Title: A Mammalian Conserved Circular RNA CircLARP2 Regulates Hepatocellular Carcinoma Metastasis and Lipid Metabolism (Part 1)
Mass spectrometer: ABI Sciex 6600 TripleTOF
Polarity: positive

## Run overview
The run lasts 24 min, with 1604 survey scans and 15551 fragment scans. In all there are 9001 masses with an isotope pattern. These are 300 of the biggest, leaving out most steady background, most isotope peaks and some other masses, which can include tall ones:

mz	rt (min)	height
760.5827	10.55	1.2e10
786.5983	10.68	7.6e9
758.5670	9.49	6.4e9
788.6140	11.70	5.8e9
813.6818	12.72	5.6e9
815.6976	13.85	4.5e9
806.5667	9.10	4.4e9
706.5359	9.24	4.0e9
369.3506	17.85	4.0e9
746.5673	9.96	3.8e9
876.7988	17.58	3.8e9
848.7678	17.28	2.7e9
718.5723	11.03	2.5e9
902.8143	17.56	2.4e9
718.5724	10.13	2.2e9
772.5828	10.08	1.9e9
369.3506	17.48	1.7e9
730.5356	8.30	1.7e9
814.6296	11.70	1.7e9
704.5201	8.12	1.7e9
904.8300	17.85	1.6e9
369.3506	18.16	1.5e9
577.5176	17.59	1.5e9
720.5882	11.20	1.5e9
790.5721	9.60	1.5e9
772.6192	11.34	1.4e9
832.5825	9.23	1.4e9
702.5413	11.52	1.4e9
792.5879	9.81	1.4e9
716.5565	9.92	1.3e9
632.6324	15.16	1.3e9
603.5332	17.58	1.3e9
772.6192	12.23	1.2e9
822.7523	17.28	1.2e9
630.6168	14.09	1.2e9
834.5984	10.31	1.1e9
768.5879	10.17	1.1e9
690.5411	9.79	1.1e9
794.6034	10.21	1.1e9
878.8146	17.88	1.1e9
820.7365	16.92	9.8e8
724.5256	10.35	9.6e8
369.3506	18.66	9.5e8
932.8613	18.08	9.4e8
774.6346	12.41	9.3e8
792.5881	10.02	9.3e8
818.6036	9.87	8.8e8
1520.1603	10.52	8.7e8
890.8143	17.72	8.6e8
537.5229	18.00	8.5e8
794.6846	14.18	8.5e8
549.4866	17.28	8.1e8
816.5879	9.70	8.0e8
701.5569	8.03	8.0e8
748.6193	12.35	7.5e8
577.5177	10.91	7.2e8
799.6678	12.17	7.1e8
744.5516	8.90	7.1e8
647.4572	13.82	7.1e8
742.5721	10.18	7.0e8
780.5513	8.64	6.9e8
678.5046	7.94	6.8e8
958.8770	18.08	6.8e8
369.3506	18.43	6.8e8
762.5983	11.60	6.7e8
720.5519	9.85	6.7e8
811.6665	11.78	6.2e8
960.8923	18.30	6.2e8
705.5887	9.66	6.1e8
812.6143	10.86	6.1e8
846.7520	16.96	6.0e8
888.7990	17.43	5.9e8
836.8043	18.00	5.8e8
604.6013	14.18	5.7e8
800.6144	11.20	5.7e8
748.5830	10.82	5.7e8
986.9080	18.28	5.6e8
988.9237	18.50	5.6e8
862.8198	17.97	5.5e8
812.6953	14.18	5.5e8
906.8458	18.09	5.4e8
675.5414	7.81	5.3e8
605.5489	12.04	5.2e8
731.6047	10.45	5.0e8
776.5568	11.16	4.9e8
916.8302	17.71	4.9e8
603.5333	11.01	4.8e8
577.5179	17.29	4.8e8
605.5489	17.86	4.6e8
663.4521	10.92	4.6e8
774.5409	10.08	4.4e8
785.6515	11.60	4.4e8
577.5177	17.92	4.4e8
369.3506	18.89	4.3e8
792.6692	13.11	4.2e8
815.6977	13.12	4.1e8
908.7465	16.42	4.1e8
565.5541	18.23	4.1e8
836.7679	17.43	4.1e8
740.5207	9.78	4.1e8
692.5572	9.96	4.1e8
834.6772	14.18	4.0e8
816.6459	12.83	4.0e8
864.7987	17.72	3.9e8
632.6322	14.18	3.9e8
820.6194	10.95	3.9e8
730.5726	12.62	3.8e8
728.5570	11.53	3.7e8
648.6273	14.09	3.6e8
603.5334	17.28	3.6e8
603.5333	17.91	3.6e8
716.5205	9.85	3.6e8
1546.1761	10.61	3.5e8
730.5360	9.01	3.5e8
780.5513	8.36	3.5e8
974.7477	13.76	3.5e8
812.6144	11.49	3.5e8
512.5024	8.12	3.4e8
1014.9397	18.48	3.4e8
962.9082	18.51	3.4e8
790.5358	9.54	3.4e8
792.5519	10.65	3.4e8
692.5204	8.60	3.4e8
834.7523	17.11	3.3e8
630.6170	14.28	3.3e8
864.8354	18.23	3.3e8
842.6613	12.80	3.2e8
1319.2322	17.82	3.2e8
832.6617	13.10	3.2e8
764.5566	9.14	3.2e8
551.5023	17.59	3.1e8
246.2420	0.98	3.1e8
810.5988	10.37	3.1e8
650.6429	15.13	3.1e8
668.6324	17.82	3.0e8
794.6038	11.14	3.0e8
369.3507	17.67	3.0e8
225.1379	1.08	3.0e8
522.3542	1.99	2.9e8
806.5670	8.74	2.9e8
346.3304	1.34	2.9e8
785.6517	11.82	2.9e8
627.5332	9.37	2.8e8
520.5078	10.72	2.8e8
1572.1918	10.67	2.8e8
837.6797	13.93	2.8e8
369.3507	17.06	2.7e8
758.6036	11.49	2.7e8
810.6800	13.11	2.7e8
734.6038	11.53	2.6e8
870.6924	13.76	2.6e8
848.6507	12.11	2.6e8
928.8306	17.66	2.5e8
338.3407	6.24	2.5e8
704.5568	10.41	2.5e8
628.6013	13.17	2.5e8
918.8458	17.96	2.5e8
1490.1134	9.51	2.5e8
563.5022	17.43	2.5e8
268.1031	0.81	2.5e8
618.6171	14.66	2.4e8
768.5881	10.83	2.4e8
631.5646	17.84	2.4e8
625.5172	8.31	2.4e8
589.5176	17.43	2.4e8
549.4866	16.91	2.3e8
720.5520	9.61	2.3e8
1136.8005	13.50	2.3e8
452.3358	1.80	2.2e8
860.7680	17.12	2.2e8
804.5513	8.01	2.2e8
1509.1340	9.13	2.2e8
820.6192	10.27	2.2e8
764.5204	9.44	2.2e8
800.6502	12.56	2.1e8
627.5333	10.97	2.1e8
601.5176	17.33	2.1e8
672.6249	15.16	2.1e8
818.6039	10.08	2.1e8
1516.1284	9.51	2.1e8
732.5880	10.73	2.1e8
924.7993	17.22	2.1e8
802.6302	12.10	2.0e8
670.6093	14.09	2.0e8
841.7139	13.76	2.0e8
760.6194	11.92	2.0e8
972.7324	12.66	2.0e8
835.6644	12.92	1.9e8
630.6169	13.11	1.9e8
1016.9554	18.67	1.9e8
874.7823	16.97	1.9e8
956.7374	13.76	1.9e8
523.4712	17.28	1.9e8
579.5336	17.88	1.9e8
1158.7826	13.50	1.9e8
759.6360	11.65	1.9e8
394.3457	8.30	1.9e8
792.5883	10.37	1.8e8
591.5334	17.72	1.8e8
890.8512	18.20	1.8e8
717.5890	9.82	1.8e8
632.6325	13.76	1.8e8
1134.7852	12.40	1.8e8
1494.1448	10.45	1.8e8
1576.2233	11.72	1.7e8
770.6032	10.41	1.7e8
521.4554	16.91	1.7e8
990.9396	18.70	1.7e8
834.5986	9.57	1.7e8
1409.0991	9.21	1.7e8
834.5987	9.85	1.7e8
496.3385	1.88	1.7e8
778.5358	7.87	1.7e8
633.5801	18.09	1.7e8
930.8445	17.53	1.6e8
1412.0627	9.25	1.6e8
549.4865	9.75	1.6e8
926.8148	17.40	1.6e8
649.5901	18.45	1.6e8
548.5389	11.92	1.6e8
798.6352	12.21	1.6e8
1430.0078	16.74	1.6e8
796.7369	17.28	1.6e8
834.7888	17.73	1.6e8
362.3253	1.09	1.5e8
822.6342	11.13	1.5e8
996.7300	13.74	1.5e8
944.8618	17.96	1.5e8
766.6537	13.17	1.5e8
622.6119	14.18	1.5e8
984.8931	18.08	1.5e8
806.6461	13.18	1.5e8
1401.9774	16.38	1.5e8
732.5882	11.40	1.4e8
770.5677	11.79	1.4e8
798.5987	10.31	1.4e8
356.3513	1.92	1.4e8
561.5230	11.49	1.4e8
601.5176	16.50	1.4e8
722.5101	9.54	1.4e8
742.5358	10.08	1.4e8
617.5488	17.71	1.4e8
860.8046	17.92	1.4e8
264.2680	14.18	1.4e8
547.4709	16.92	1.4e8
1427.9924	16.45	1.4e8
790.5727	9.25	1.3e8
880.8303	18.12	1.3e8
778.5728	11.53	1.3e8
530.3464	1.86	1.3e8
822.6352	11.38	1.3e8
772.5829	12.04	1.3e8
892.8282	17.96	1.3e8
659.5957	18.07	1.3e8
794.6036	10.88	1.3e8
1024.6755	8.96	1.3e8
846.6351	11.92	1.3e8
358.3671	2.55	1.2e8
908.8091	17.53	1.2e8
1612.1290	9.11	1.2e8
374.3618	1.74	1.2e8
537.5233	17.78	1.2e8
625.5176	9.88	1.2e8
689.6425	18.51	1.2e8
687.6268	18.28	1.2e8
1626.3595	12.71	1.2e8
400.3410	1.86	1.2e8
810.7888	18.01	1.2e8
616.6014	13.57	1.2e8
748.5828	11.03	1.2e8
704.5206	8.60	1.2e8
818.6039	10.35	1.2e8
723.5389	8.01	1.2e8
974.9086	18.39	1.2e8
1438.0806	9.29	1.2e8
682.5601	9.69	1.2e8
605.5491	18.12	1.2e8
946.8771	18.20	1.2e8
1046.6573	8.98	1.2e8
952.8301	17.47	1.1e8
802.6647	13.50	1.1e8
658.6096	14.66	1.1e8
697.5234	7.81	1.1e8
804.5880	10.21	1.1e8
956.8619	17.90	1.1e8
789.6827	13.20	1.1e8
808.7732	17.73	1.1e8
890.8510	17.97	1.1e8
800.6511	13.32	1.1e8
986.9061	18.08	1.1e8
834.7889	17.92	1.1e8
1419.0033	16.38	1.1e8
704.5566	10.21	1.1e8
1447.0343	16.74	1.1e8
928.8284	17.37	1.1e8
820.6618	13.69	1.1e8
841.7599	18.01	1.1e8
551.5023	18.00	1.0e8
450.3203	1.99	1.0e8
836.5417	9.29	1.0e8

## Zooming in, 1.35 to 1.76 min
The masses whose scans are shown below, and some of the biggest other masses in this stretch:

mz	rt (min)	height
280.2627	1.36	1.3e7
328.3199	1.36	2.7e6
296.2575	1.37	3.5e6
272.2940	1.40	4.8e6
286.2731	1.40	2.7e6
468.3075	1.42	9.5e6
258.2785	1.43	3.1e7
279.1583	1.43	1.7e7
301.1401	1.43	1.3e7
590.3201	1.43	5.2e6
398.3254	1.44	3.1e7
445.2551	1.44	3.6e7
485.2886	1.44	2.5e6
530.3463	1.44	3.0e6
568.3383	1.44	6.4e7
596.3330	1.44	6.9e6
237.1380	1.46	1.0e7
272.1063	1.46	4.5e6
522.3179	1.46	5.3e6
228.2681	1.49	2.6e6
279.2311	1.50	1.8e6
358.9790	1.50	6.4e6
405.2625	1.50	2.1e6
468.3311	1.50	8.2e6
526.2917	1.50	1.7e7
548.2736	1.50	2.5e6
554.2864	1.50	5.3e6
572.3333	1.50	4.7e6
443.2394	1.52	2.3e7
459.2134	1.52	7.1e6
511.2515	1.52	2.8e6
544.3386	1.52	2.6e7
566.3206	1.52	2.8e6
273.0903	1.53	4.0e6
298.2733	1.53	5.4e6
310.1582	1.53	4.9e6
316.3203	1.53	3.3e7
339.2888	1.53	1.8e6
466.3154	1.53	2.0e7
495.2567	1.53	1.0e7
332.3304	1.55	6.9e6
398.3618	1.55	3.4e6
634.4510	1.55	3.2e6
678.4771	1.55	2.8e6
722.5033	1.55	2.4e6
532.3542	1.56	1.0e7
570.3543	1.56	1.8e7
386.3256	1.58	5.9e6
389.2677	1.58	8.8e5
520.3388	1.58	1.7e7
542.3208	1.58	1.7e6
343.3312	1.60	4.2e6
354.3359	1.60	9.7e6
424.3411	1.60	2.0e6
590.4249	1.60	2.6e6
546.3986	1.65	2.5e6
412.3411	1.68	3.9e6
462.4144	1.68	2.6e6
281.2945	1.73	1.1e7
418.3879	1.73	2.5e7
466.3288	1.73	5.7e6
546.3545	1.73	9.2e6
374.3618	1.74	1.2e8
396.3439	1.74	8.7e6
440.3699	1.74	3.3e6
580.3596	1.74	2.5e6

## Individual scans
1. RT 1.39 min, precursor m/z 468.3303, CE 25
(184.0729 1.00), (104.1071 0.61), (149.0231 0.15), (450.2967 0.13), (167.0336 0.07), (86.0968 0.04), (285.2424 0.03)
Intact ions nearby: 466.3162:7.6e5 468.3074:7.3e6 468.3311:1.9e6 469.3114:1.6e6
Fragments with one fitting formula: 149.0231 C8H5O3+, 104.1071 C5H14NO+. Often a marker: 149.0231 (phthalate), 104.1071 (choline); isomers are possible. Formula: undetermined. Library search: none. The spectrum may be mixed.

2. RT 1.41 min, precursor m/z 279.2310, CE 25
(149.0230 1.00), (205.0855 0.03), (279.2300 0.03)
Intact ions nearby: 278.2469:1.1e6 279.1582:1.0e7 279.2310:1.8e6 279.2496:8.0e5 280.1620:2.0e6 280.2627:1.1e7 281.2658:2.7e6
The ion is C18H31O2+. This scan alone may not settle the call. Much of the strong signal is not assigned to this ion. The spectrum may be mixed.

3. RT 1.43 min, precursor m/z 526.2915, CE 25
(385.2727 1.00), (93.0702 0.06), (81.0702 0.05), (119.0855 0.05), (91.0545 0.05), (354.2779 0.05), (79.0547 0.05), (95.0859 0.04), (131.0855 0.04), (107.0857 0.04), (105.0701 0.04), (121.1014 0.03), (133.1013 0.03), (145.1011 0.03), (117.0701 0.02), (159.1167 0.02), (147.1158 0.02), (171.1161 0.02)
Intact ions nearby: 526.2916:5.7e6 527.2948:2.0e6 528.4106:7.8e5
LPE 22:6, C27H44NO7P, [M+H]+; lysophosphatidylethanolamine by its class-specific fragments.
Assigned peaks: m/z 79.0547 C6H7+ | m/z 81.0702 C6H9+ | m/z 91.0545 C7H7+ | m/z 93.0702 C7H9+ | m/z 95.0859 C7H11+ | m/z 119.0855 C9H11+

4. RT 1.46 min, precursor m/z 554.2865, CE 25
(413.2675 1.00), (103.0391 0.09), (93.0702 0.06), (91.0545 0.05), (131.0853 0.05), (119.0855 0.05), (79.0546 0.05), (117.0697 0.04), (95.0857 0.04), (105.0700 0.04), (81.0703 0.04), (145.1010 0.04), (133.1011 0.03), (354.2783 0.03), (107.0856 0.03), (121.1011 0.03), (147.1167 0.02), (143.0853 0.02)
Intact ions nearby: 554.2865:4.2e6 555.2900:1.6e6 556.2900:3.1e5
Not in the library, but it fragments like LPE 22:6 offset by +27.9949 = +CO. (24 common, 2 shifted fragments) Ion C28H45NO8P+, neutral C28H44NO8P. Treat the relationship as a lead only.
Assigned peaks: m/z 91.0545 C7H7+ | m/z 93.0702 C7H9+ | m/z 95.0857 C7H11+ | m/z 105.0700 C8H9+ | m/z 107.0856 C8H11+ | m/z 117.0697 C9H9+ | m/z 119.0855 C9H11+ | m/z 121.1011 C9H13+ | m/z 131.0853 C10H11+ | m/z 133.1011 C10H13+ | m/z 143.0853 C11H11+ | m/z 145.1010 C11H13+ | m/z 147.1167 C11H15+ | m/z 354.2783 C24H36NO+

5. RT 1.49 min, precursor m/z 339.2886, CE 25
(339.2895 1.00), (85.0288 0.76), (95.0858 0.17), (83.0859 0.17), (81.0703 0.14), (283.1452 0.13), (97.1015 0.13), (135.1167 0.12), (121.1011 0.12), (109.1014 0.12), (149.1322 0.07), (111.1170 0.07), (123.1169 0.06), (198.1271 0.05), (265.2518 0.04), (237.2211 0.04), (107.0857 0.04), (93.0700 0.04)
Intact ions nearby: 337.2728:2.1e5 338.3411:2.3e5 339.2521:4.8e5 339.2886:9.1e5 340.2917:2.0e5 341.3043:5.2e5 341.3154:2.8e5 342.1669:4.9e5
The ion is C21H39O3+. (p = 0.97).
Assigned peaks: m/z 81.0703 C6H9+ | m/z 83.0859 C6H11+ | m/z 85.0288 C4H5O2+ | m/z 93.0700 C7H9+ | m/z 95.0858 C7H11+ | m/z 97.1015 C7H13+ | m/z 107.0857 C8H11+ | m/z 109.1014 C8H13+ | m/z 111.1170 C8H15+ | m/z 121.1011 C9H13+ | m/z 123.1169 C9H15+ | m/z 135.1167 C10H15+ | m/z 149.1322 C11H17+ | m/z 237.2211 C16H29O+ | m/z 265.2518 C18H33O+ loss of C3H6O2 | m/z 339.2895 C21H39O3+ precursor

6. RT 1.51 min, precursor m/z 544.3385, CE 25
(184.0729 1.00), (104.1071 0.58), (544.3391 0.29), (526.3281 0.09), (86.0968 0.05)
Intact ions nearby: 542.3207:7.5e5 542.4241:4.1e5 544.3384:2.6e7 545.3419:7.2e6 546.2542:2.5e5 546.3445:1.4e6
Level 3: LPC 20:4 | C28H50NO7P | [M+H]+.
Assigned peaks: m/z 86.0968 C5H12N+ | m/z 104.1071 C5H14NO+ | m/z 184.0729 C5H15NO4P+ | m/z 526.3281 C28H49NO6P+ loss of H2O | m/z 544.3391 C28H51NO7P+ precursor

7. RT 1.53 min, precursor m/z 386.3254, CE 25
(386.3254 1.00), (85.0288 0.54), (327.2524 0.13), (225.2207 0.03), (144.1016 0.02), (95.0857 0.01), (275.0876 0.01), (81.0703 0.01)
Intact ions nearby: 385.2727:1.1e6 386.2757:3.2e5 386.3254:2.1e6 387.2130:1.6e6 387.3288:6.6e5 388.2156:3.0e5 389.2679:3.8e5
CAR 15:0, C22H43NO4, [M+H]+; acylcarnitine by its class-specific fragments.
Assigned peaks: m/z 85.0288 C4H5O2+ | m/z 225.2207 C15H29O+ | m/z 327.2524 C19H35O4+ loss of C3H9N | m/z 386.3254 C22H44NO4+ precursor

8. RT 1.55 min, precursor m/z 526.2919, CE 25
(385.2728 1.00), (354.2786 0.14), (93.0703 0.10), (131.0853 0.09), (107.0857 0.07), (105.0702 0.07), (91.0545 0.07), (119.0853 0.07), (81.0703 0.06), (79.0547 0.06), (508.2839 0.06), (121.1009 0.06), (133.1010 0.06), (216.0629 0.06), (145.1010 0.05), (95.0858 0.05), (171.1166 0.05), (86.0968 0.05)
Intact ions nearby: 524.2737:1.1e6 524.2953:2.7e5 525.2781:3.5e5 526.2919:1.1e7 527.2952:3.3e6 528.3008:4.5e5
[M+H]+ of LPE 22:6, C27H44NO7P (rule-based lipid annotation).
Assigned peaks: m/z 79.0547 C6H7+ | m/z 81.0703 C6H9+ | m/z 91.0545 C7H7+ | m/z 93.0703 C7H9+ | m/z 95.0858 C7H11+ | m/z 105.0702 C8H9+ | m/z 107.0857 C8H11+ | m/z 119.0853 C9H11+ | m/z 121.1009 C9H13+ | m/z 131.0853 C10H11+ | m/z 133.1010 C10H13+ | m/z 145.1010 C11H13+ | m/z 171.1166 C13H15+ | m/z 216.0629 C5H15NO6P+ | m/z 354.2786 C24H36NO+ | m/z 385.2728 C25H37O3+ | m/z 508.2839 C27H43NO6P+ loss of H2O

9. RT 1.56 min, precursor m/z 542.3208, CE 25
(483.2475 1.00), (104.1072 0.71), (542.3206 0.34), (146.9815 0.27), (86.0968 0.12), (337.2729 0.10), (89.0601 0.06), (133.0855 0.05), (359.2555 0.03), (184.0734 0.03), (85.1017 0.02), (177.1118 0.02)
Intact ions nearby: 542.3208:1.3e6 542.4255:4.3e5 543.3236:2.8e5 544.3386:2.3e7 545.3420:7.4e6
Likely formula C26H50NO7P ([M+Na]+, ion C26H50NNaO7P+). (p = 0.99). Class: Glycerophospholipids.
Assigned peaks: m/z 86.0968 C5H12N+ | m/z 104.1072 C5H14NO+ | m/z 146.9815 C2H5NaO4P+ | m/z 337.2729 C21H37O3+ | m/z 483.2475 C23H41NaO7P+ loss of C3H9N | m/z 542.3206 C26H50NNaO7P+ precursor

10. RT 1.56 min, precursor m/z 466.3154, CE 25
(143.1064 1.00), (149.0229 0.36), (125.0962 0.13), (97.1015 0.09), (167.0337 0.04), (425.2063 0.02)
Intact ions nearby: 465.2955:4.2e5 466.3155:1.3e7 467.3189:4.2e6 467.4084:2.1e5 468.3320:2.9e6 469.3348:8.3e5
Likely formula C26H40O6 ([M+NH4]+, ion C26H44NO6+). (p = 0.87).
Assigned peaks: m/z 97.1015 C7H13+ | m/z 125.0962 C8H13O+ | m/z 143.1064 C8H15O2+ | m/z 149.0229 C8H5O3+

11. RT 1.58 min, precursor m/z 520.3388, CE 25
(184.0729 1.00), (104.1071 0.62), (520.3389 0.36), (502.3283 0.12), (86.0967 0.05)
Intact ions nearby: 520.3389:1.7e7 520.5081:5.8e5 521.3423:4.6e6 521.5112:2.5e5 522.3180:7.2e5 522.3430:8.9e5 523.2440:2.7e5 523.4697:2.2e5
Elutes with scan 9, and the two masses fit one molecule, C26H50NO7P, as [M+Na]+ there and [M+H]+ here. LPC 18:2, C26H50NO7P, [M+H]+; lysophosphatidylcholine by its class-specific fragments.
Assigned peaks: m/z 86.0967 C5H12N+ | m/z 104.1071 C5H14NO+ | m/z 184.0729 C5H15NO4P+ | m/z 502.3283 C26H49NO6P+ loss of H2O | m/z 520.3389 C26H51NO7P+ precursor

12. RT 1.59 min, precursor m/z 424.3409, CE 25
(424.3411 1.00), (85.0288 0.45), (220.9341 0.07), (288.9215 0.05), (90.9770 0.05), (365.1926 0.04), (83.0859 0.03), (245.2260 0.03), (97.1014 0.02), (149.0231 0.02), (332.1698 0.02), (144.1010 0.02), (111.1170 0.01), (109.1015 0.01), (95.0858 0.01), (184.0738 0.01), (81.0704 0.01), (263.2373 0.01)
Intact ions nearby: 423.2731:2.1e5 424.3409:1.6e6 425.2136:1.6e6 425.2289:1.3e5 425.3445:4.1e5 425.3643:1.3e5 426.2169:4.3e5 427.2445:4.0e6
Lipid: CAR 18:2 (C25H45NO4, [M+H]+). The chain is known only by its carbons and double bonds.
Assigned peaks: m/z 83.0859 C6H11+ | m/z 85.0288 C4H5O2+ | m/z 97.1014 C7H13+ | m/z 149.0231 C8H5O3+ | m/z 245.2260 C18H29+ | m/z 424.3411 C25H46NO4+ precursor

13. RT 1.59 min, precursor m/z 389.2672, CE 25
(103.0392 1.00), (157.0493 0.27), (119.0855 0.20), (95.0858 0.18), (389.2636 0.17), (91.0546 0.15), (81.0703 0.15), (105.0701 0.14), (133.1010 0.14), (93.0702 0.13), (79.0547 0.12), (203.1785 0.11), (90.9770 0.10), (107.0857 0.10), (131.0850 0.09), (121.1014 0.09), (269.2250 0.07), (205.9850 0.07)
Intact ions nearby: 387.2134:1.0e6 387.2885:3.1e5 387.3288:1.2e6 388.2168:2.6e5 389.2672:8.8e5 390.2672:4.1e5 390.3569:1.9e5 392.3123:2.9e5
The ion is C24H37O4+. (p = 0.96).
Assigned peaks: m/z 79.0547 C6H7+ | m/z 81.0703 C6H9+ | m/z 91.0546 C7H7+ | m/z 93.0702 C7H9+ | m/z 95.0858 C7H11+ | m/z 103.0392 C4H7O3+ | m/z 105.0701 C8H9+ | m/z 107.0857 C8H11+ | m/z 119.0855 C9H11+ | m/z 121.1014 C9H13+ | m/z 131.0850 C10H11+ | m/z 133.1010 C10H13+ | m/z 157.0493 C7H9O4+

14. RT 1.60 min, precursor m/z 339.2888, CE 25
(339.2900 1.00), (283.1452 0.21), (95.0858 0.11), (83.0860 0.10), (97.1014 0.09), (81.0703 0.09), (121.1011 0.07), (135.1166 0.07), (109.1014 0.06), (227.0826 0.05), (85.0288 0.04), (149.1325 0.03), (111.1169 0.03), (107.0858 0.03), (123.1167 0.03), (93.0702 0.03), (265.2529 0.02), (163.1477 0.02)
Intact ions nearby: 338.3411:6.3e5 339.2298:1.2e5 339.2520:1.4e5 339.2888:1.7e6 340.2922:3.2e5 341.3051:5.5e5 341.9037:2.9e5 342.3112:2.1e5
The ion is C21H39O3+. (p = 0.97).
Assigned peaks: m/z 81.0703 C6H9+ | m/z 83.0860 C6H11+ | m/z 85.0288 C4H5O2+ | m/z 93.0702 C7H9+ | m/z 95.0858 C7H11+ | m/z 97.1014 C7H13+ | m/z 107.0858 C8H11+ | m/z 109.1014 C8H13+ | m/z 111.1169 C8H15+ | m/z 121.1011 C9H13+ | m/z 123.1167 C9H15+ | m/z 135.1166 C10H15+ | m/z 149.1325 C11H17+ | m/z 163.1477 C12H19+ | m/z 265.2529 C18H33O+ loss of C3H6O2 | m/z 339.2900 C21H39O3+ precursor

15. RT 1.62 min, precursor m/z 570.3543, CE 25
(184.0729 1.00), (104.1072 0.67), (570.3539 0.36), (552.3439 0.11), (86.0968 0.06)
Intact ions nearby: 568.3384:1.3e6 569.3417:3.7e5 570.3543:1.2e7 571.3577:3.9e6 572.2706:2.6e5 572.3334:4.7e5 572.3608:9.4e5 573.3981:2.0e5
[M+H]+ of LPC 22:5, C30H52NO7P (rule-based lipid annotation). The chain is known only by its carbons and double bonds.
Assigned peaks: m/z 86.0968 C5H12N+ | m/z 104.1072 C5H14NO+ | m/z 184.0729 C5H15NO4P+ | m/z 552.3439 C30H51NO6P+ loss of H2O | m/z 570.3539 C30H53NO7P+ precursor

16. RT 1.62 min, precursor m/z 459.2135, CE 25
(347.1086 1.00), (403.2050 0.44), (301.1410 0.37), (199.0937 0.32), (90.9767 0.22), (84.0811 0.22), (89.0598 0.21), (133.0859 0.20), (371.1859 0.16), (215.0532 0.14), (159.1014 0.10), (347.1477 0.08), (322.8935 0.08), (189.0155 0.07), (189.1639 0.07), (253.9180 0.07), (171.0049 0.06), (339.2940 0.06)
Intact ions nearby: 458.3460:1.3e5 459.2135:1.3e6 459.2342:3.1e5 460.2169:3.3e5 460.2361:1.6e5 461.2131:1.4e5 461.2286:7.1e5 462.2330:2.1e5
Fragments with one fitting formula: 159.1014 C8H15O3+, 133.0859 C6H13O3+, 89.0598 C4H9O2+, 84.0811 C5H10N+. Often a marker: 133.0859 (polyethylene glycol unit), 89.0598 (polyethylene glycol unit), 84.0811 (lysine or pipecolate immonium); isomers are possible. Formula: undetermined. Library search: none.

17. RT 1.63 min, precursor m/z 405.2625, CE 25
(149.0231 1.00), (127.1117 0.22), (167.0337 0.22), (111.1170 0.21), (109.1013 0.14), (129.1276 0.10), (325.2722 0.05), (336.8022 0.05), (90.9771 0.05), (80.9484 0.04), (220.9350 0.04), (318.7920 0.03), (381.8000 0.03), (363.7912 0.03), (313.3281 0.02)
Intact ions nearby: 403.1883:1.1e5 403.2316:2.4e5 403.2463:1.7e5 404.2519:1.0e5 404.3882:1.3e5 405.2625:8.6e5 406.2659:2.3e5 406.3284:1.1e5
Likely formula C24H36O5 ([M+H]+, ion C24H37O5+). (p = 0.91). Class: Benzene and substituted derivatives. This scan alone may not settle the call.
Assigned peaks: m/z 109.1013 C8H13+ | m/z 111.1170 C8H15+ | m/z 127.1117 C8H15O+ | m/z 129.1276 C8H17O+ | m/z 149.0231 C8H5O3+ | m/z 167.0337 C8H7O4+
Chance of each structure for C24H36O5 [M+H]+: 2-O-octanoyl 1-O-octyl benzene-1,2-dicarboxylate, CCCCCCCCOC(=O)c1ccccc1C(=O)OC(=O)CCCCCCC 6% | CCCCC(CC)COC(=O)c1ccccc1C(=O)OCC(CC)CCC(C)=O (in silico) 5% | CCCCCCCCOC(=O)c1ccccc1C(=O)OCCCCCCCC=O (in silico) 3% | none of these 86%

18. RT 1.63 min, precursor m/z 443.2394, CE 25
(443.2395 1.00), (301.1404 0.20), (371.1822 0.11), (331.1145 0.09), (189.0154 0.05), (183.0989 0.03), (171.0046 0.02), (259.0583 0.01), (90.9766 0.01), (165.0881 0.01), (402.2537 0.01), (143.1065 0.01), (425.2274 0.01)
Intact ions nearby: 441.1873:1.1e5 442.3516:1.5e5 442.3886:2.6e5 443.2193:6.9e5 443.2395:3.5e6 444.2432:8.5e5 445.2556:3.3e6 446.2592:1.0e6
Likely formula C24H36O6 ([M+Na]+, ion C24H36NaO6+). (p = 0.90). Class: Benzene and substituted derivatives.
Assigned peaks: m/z 165.0881 C8H14NaO2+ | m/z 183.0989 C8H16NaO3+ | m/z 189.0154 C8H6NaO4+ | m/z 259.0583 C12H12NaO5+ | m/z 301.1404 C16H22NaO4+ | m/z 331.1145 C16H20NaO6+ | m/z 371.1822 C20H28NaO5+ loss of C4H8O | m/z 443.2395 C24H36NaO6+ precursor

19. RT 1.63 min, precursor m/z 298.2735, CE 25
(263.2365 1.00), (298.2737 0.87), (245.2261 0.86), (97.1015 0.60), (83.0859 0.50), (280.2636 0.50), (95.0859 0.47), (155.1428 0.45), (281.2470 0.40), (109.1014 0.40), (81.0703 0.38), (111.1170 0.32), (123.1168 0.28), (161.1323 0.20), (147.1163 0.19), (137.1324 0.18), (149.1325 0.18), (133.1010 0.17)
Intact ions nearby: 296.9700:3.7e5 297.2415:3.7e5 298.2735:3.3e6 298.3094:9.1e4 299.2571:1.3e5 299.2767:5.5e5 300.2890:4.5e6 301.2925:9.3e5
The ion is C18H36NO2+. (p = 1.00). Class: Fatty Acyls.
Assigned peaks: m/z 81.0703 C6H9+ | m/z 83.0859 C6H11+ | m/z 95.0859 C7H11+ | m/z 97.1015 C7H13+ | m/z 109.1014 C8H13+ | m/z 111.1170 C8H15+ | m/z 123.1168 C9H15+ | m/z 133.1010 C10H13+ | m/z 137.1324 C10H17+ | m/z 147.1163 C11H15+ | m/z 149.1325 C11H17+ | m/z 155.1428 C10H19O+ | m/z 161.1323 C12H17+ | m/z 245.2261 C18H29+ loss of 2 H2O + NH3 | m/z 263.2365 C18H31O+ loss of H2O + NH3 | m/z 280.2636 C18H34NO+ loss of H2O | m/z 281.2470 C18H33O2+ loss of NH3 | m/z 298.2737 C18H36NO2+ precursor

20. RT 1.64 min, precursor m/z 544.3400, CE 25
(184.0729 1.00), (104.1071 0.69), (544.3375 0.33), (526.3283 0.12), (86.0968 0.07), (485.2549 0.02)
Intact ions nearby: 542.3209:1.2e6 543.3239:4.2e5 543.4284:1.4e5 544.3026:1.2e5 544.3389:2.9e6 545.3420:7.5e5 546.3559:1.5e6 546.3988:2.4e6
Level 3: LPC 20:4 | C28H50NO7P | [M+H]+.
Assigned peaks: m/z 86.0968 C5H12N+ | m/z 104.1071 C5H14NO+ | m/z 184.0729 C5H15NO4P+ | m/z 526.3283 C28H49NO6P+ loss of H2O | m/z 544.3375 C28H51NO7P+ precursor

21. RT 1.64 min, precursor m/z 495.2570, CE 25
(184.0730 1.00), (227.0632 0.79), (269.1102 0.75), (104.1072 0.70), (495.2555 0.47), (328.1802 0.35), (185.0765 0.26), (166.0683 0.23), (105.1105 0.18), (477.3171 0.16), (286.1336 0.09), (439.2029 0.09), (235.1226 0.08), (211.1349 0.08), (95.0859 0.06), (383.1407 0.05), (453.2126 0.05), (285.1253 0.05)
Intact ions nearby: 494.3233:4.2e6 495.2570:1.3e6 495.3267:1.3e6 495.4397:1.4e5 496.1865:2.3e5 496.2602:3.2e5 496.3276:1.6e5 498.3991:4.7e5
Fragments with one fitting formula: 104.1072 C5H14NO+, 95.0859 C7H11+. Often a marker: 104.1072 (choline); isomers are possible. Formula: undetermined. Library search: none. The spectrum may be mixed.

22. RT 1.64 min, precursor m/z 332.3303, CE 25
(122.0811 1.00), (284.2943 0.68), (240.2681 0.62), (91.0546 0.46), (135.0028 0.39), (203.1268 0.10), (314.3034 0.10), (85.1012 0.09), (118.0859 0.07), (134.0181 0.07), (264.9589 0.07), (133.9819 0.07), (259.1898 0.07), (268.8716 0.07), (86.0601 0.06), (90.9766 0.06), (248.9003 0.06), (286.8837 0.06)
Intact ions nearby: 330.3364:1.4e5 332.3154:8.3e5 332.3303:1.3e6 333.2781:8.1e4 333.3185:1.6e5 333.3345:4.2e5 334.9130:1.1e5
Fragments with one fitting formula: 122.0811 C4H12NO3+, 118.0859 C5H12NO2+, 91.0546 C7H7+, 86.0601 C4H8NO+, 85.1012 C6H13+. Often a marker: 91.0546 (benzyl or tropylium); isomers are possible. Formula: undetermined. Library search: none.

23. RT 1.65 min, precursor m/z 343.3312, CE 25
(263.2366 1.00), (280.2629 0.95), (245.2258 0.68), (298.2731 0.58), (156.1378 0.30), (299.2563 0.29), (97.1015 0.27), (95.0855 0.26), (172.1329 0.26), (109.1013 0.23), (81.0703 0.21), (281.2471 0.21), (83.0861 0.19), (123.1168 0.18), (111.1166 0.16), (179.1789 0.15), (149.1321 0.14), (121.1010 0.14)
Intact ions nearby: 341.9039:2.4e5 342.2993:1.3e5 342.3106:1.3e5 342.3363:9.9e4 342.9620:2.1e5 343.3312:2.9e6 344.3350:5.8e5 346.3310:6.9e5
Likely formula C20H42N2O2 ([M+H]+, ion C20H43N2O2+). This scan alone may not settle the call. (p = 0.92).
Assigned peaks: m/z 81.0703 C6H9+ | m/z 83.0861 C6H11+ | m/z 95.0855 C7H11+ | m/z 97.1015 C7H13+ | m/z 109.1013 C8H13+ | m/z 111.1166 C8H15+ | m/z 121.1010 C9H13+ | m/z 123.1168 C9H15+ | m/z 149.1321 C11H17+ | m/z 156.1378 C9H18NO+ | m/z 172.1329 C9H18NO2+ | m/z 179.1789 C13H23+ | m/z 280.2629 C18H34NO+
Chance of each structure for C20H42N2O2 [M+H]+: N-[2-(2-hydroxyethylamino)ethyl]hexadecanamide, CCCCCCCCCCCCCCCC(=O)NCCNCCO 15% | CCCCCCCCCCCCCCCC(=O)N(CCN)CCO (in silico) 5% | none of these 80%

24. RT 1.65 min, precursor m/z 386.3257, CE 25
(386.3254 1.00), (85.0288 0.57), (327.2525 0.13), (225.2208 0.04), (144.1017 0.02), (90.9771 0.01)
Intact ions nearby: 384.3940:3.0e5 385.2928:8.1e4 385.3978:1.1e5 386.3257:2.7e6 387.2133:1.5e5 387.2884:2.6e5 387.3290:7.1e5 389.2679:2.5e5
acylcarnitine; CAR 15:0; C22H43NO4; [M+H]+.
Assigned peaks: m/z 85.0288 C4H5O2+ | m/z 225.2208 C15H29O+ | m/z 327.2525 C19H35O4+ loss of C3H9N | m/z 386.3254 C22H44NO4+ precursor

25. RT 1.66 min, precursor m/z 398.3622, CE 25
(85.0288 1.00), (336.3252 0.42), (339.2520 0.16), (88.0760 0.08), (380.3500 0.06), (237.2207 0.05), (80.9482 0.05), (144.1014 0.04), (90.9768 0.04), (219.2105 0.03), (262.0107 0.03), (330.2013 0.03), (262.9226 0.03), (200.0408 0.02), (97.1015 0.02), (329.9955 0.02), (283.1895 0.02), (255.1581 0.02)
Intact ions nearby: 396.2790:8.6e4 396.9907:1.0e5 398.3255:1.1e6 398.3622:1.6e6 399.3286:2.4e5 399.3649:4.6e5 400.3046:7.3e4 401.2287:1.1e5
Fragments with one fitting formula: 88.0760 C4H10NO+, 85.0288 C4H5O2+. Formula: undetermined. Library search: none.

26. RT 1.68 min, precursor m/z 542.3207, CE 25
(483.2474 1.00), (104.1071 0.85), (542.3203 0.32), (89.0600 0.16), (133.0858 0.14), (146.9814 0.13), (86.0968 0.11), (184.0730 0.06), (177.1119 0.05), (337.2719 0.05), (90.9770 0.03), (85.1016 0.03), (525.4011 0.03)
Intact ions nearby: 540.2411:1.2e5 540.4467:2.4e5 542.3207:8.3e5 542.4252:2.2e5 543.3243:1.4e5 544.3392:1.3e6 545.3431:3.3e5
Elutes with scan 11, and the two masses fit one molecule, C26H50NO7P, as [M+H]+ there and [M+Na]+ here. So this ion is probably C26H50NNaO7P+.
Assigned peaks: m/z 86.0968 C5H12N+ | m/z 104.1071 C5H14NO+ | m/z 146.9814 C2H5NaO4P+ | m/z 337.2719 C19H38NaO3+ | m/z 483.2474 C23H41NaO7P+ loss of C3H9N | m/z 542.3203 C26H50NNaO7P+ precursor

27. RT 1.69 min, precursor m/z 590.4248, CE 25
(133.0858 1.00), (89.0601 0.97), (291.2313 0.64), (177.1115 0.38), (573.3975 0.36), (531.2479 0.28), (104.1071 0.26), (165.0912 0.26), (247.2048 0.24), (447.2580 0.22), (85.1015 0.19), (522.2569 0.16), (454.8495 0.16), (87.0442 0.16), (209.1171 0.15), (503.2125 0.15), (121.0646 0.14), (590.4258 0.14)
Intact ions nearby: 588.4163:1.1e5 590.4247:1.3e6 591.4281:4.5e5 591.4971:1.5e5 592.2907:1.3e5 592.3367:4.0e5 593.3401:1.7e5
The ion is C31H60NO9+. (p = 1.00). Class: Phenol ethers.
Assigned peaks: m/z 85.1015 C6H13+ | m/z 87.0442 C4H7O2+ | m/z 121.0646 C8H9O+ | m/z 165.0912 C10H13O2+ | m/z 209.1171 C12H17O3+ | m/z 291.2313 C19H31O2+ | m/z 447.2580 C22H39O9+ | m/z 590.4258 C31H60NO9+ precursor

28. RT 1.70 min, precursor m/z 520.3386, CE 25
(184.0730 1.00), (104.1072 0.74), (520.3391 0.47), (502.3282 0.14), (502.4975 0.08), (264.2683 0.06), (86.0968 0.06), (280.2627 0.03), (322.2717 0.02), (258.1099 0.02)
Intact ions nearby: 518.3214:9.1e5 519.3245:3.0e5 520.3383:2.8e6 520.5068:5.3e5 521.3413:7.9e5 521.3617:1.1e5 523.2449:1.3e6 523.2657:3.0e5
Elutes with scan 9, and the two masses fit one molecule, C26H50NO7P, as [M+Na]+ there and [M+H]+ here. LPC 18:2, C26H50NO7P, [M+H]+; lysophosphatidylcholine by its class-specific fragments.
Assigned peaks: m/z 86.0968 C5H12N+ | m/z 104.1072 C5H14NO+ | m/z 184.0730 C5H15NO4P+ | m/z 264.2683 C18H34N+ | m/z 502.3282 C26H49NO6P+ loss of H2O | m/z 520.3391 C26H51NO7P+ precursor

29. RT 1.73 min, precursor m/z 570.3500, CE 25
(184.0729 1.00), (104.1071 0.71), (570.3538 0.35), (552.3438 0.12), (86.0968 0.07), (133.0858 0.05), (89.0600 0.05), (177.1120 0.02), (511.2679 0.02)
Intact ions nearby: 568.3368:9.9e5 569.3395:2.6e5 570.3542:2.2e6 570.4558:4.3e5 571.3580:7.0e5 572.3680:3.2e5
Tentative formulas, best first: C28H54NNaO7P+ 0.52. If right, neutral C28H54NO7P, [M+Na]+. Assuming C28H54NNaO7P+: peaks explained: 552.3438 C28H52NNaO6P+, 104.1071 C5H14NO+, 86.0968 C5H12N+. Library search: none.

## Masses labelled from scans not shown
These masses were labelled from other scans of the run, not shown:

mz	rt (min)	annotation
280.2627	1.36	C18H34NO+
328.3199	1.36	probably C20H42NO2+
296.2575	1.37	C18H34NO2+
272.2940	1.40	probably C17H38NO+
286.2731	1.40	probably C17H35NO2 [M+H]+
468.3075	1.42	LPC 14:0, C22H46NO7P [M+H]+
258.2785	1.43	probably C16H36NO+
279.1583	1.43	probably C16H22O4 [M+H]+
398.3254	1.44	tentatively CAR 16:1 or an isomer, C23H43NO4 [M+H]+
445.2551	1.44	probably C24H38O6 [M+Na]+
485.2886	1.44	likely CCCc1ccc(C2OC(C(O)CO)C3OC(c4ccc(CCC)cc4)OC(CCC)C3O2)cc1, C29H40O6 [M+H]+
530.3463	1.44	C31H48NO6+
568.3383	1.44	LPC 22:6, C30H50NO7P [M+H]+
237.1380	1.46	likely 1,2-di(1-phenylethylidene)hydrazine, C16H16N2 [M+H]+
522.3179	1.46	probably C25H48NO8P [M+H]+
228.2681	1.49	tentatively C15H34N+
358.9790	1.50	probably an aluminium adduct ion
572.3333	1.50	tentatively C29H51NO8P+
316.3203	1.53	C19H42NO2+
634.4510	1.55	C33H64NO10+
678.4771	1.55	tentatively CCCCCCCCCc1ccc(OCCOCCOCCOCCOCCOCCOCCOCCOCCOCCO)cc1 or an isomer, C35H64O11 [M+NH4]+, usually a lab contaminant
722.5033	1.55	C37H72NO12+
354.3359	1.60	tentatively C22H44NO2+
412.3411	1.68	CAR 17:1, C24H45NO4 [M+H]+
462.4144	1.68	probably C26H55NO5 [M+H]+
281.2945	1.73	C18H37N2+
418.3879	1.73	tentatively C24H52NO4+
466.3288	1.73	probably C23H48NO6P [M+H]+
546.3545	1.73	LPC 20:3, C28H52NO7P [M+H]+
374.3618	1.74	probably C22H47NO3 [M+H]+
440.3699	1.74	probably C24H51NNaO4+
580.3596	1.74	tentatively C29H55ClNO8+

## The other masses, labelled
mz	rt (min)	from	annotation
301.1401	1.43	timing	probably [M+Na]+ of the molecule that gives 279.1583 (C16H22O4)
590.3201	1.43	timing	probably [M+Na]+ of the molecule that gives 568.3383 (LPC 22:6)
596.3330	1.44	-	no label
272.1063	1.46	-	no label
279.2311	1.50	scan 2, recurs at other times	probably C18H31O2+ (the spectrum may be mixed) (perhaps background, or a peak's tail)
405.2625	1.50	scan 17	probably C24H36O5 [M+H]+
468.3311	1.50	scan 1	no label
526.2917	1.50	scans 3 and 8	LPE 22:6, C27H44NO7P [M+H]+
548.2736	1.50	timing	probably [M+Na]+ of the molecule that gives 526.2917 (LPE 22:6)
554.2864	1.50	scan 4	C28H45NO8P+
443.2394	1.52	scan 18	probably C24H36O6 [M+Na]+
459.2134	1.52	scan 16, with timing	probably [M+K]+ of the molecule that gives 443.2394 (C24H36O6)
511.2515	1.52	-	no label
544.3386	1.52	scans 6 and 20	LPC 20:4, C28H50NO7P [M+H]+
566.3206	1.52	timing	probably [M+Na]+ of the molecule that gives 544.3386 (LPC 20:4)
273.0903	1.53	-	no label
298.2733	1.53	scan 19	C18H36NO2+
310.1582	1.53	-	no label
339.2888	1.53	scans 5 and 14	C21H39O3+
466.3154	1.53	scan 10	probably C26H40O6 [M+NH4]+
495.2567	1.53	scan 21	no label
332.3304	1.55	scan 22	no label
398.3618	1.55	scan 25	no label
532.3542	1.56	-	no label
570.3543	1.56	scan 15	LPC 22:5, C30H52NO7P [M+H]+
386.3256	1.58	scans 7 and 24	CAR 15:0, C22H43NO4 [M+H]+
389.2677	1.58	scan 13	C24H37O4+
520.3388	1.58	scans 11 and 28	LPC 18:2, C26H50NO7P [M+H]+
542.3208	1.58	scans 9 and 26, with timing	probably [M+Na]+ of the molecule that gives 520.3388 (LPC 18:2)
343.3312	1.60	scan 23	probably C20H42N2O2 [M+H]+
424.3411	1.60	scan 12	CAR 18:2, C25H45NO4 [M+H]+
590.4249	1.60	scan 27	C31H60NO9+
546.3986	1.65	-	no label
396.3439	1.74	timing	probably [M+Na]+ of the molecule that gives 374.3618 (C22H47NO3)

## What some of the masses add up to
- At 1.43 min, 2 masses probably come from one molecule, C16H22O4: 279.1583 [M+H]+ and 301.1401 [M+Na]+.
- At 1.44 min, 2 masses probably come from one molecule, LPC 22:6 (C30H50NO7P): 568.3383 [M+H]+ and 590.3201 [M+Na]+.
- At 1.50 min, 2 masses probably come from one molecule, LPE 22:6 (C27H44NO7P): 526.2917 [M+H]+ and 548.2736 [M+Na]+.
- At 1.52 min, 2 masses probably come from one molecule, LPC 20:4 (C28H50NO7P): 544.3386 [M+H]+ and 566.3206 [M+Na]+.
- At 1.52 min, 2 masses probably come from one molecule, C24H36O6: 443.2394 [M+Na]+ and 459.2134 [M+K]+.
- At 1.58 min, 2 masses probably come from one molecule, LPC 18:2 (C26H50NO7P): 520.3388 [M+H]+ and 542.3208 [M+Na]+.
- At 1.74 min, 2 masses probably come from one molecule, C22H47NO3: 374.3618 [M+H]+ and 396.3439 [M+Na]+.